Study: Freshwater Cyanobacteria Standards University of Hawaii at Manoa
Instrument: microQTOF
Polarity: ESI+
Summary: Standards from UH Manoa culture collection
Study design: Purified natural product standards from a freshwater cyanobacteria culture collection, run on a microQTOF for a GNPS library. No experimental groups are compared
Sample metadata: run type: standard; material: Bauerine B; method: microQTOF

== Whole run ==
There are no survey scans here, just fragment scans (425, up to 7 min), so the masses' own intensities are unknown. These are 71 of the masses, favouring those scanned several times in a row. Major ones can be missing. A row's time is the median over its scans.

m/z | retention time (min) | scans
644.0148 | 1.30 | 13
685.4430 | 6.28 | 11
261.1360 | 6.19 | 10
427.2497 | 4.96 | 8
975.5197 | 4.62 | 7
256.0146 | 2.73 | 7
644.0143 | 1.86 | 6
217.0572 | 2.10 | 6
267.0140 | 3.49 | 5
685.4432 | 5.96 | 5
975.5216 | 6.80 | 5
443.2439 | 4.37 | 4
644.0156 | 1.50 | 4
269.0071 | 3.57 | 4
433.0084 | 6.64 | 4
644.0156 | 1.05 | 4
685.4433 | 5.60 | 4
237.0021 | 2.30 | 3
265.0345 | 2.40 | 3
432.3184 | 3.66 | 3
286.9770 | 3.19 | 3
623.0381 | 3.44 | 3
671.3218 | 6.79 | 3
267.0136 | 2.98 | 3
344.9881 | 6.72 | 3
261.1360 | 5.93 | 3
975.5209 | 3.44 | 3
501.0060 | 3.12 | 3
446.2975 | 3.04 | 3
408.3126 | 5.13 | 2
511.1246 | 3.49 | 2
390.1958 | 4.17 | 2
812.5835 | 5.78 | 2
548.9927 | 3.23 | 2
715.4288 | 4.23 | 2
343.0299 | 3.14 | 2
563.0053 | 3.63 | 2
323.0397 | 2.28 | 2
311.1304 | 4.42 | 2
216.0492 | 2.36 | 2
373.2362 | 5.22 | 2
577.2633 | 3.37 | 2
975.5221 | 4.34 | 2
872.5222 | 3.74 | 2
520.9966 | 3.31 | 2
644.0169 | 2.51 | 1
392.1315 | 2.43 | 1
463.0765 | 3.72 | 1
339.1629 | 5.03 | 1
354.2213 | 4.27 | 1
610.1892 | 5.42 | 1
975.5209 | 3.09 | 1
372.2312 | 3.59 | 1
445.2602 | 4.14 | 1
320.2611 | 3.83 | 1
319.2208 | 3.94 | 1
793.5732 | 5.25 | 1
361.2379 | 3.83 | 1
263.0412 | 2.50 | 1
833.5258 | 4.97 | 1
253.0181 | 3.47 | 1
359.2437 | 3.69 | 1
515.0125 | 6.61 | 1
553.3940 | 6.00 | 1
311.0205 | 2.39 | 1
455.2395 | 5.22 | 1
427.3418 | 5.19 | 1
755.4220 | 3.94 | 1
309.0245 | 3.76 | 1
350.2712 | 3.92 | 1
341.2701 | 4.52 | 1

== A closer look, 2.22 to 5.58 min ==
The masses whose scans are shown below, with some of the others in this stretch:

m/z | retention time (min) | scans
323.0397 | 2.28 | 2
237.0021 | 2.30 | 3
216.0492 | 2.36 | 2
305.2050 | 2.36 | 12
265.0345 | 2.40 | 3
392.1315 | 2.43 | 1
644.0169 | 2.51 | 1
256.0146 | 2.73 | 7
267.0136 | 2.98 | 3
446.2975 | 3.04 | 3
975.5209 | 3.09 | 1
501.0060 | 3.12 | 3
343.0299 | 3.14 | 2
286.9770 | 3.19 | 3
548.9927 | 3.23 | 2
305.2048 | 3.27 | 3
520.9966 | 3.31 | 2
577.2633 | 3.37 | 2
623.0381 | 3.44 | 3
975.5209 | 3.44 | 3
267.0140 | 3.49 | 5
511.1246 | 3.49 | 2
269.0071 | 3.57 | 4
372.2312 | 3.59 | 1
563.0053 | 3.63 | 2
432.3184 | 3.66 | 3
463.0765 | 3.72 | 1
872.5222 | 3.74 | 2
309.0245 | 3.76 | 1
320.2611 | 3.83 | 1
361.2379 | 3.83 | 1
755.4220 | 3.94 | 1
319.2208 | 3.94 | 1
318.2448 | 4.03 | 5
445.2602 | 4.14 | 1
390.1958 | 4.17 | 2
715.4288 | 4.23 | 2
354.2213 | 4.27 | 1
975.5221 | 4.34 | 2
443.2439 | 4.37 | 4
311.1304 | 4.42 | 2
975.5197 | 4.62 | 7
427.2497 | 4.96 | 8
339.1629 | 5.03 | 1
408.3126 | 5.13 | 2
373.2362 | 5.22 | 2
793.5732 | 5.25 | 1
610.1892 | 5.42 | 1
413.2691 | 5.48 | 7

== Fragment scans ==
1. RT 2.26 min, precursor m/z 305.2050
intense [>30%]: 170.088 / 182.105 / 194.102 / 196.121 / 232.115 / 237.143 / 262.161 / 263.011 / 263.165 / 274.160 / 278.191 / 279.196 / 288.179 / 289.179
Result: Mass differences fit NH3 to 288.179, C5H8 to 237.143. No formula scored well. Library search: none.

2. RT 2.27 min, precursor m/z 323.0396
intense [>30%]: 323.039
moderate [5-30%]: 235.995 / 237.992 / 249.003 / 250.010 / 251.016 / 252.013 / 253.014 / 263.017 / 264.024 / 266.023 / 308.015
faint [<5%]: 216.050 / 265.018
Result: Mass differences fit C2H4O2 to 263.017. No formula scored well. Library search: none.

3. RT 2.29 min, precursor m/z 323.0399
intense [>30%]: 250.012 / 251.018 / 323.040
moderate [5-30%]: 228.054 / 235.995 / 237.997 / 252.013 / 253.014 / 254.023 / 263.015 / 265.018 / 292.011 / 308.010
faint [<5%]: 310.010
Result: No formula scored well. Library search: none.

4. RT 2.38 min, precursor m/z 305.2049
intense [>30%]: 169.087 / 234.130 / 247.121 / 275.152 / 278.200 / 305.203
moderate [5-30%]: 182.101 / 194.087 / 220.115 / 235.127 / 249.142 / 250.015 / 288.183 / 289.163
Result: Mass differences fit C4H8 to 249.142. No formula scored well. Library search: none.

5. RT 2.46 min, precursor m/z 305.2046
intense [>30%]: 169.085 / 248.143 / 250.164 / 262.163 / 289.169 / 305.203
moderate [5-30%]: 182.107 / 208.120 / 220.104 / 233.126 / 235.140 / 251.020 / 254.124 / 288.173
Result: No formula scored well. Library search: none.

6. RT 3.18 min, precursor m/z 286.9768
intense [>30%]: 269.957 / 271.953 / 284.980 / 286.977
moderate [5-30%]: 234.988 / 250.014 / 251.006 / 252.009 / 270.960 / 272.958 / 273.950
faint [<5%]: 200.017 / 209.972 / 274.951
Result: Reads as inorganic or metal-containing ion. (p = 0.80)

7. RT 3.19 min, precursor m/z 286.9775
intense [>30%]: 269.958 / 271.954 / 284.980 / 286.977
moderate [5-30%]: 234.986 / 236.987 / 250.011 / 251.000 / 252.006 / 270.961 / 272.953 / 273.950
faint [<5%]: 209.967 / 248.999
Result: Reads as inorganic or metal-containing ion. (p = 0.80)

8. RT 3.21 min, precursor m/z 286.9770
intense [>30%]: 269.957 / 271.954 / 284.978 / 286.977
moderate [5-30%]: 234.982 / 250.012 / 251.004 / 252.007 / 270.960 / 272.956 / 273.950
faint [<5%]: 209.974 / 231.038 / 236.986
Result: Reads as inorganic or metal-containing ion. (p = 0.80)

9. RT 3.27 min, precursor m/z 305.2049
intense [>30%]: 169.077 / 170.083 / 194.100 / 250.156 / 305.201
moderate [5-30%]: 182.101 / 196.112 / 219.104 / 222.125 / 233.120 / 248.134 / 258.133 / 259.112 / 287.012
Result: No formula scored well. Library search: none.

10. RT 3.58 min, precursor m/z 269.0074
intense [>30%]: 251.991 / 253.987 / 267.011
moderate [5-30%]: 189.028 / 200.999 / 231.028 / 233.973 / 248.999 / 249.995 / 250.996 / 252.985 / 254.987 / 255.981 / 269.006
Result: Mass differences fit H2O to 250.996, HF to 248.999. No formula scored well. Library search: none.

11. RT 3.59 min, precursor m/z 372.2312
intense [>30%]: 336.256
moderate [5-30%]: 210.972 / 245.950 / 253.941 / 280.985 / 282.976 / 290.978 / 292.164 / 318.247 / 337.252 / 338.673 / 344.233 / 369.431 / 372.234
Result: Ion formula probably C20H35ClNO3+.

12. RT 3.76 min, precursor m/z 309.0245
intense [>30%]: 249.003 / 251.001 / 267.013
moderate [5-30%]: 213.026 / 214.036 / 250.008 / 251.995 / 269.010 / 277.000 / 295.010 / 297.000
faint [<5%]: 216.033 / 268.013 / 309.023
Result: Mass differences fit C2H2O to 267.013, C2H4O2 to 249.003. No formula scored well. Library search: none.

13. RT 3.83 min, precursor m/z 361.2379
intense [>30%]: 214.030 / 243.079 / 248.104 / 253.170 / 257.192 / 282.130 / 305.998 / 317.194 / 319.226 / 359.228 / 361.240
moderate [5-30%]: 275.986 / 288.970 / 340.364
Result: Ion formula probably C22H33O4+. Some main peaks are unassigned, so the spectrum may be mixed.

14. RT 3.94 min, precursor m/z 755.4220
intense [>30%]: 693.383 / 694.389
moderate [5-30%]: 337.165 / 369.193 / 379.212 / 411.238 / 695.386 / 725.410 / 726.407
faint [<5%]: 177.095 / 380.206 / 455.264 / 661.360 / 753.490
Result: Mass differences fit CH2O to 725.410. No formula scored well. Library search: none.

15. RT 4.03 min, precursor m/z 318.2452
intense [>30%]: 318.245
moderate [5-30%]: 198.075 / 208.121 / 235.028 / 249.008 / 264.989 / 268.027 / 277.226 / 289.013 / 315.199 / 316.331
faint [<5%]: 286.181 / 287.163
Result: Ion formula probably C20H32NO2+. A better scan would help confirm this.

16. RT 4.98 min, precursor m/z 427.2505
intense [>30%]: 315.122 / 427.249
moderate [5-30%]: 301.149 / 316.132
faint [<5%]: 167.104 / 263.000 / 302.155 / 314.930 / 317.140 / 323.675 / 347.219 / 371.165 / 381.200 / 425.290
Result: Ion formula probably C24H36NaO5+. A better scan would help confirm this. (p = 0.73).
Peaks: 427.249: C24H36NaO5+ precursor | 315.122: C16H20NaO5+

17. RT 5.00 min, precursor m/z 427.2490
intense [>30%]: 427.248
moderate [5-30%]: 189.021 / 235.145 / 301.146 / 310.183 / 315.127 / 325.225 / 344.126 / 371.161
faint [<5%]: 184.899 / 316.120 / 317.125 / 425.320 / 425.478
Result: Ion formula probably C24H36NaO5+. A better scan would help confirm this.

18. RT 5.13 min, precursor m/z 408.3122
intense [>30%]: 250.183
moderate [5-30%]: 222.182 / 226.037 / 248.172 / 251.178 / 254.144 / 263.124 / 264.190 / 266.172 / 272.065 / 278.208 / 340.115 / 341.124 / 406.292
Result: Ion formula probably C24H42NO4+. A better scan would help confirm this. Some main peaks are unassigned, so the spectrum may be mixed.

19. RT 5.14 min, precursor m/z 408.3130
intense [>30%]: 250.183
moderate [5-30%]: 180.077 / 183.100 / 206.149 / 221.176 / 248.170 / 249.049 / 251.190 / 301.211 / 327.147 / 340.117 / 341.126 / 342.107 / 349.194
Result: Ion formula probably C24H42NO4+. A better scan would help confirm this. Some main peaks are unassigned, so the spectrum may be mixed.

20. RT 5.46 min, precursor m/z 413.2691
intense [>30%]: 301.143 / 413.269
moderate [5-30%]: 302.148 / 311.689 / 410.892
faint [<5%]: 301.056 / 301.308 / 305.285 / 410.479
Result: Ion formula probably C26H37O4+. (p = 0.66). Class: Benzene and substituted derivatives.
Peaks: 413.269: C26H37O4+ precursor | 301.143: C18H21O4+

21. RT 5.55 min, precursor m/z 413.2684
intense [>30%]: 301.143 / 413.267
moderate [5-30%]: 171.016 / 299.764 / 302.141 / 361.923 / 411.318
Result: Tentatively Dioctyl Phthalate, CCCCCCCCOC(=O)c1ccccc1C(=O)OCCCCCCCC or a related isomer (C24H38O4, [M+Na]+). (p = 0.52). Class: Benzene and substituted derivatives.
Peaks: 413.267: C24H38NaO4+ precursor | 301.143: C16H22NaO4+

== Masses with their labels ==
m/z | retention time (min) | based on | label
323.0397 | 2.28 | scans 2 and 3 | unknown
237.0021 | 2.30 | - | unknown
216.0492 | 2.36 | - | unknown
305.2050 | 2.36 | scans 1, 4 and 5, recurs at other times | unknown (perhaps background, or a peak's tail)
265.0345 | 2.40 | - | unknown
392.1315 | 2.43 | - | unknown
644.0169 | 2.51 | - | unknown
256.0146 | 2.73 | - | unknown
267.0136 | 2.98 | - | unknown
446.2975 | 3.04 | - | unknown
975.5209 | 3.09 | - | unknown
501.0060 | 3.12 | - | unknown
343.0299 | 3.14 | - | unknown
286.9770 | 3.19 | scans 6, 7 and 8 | probably an inorganic or metal-containing ion
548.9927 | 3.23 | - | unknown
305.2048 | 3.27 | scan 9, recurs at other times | unknown (perhaps background, or a peak's tail)
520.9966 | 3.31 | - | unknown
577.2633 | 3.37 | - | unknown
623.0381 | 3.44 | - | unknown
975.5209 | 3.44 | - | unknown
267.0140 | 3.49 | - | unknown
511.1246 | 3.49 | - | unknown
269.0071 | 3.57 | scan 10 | unknown
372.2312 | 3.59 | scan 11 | tentatively C20H35ClNO3+
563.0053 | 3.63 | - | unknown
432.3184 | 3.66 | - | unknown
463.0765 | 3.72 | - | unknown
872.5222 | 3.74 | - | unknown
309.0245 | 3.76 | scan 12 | unknown
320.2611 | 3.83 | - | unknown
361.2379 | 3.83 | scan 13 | tentatively C22H33O4+ (the spectrum may be mixed)
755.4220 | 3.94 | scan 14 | unknown
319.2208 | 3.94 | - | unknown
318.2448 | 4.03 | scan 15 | tentatively C20H32NO2+
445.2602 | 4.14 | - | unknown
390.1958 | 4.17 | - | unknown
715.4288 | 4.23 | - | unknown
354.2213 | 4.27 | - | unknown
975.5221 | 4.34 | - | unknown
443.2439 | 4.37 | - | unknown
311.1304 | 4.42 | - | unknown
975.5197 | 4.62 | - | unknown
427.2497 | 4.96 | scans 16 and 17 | tentatively C24H36NaO5+
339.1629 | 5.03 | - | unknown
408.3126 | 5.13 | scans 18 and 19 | tentatively C24H42NO4+ (the spectrum may be mixed)
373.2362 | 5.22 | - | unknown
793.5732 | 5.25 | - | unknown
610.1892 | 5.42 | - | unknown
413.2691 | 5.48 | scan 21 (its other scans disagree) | tentatively Dioctyl Phthalate or an isomer, C24H38O4 [M+Na]+, usually a lab contaminant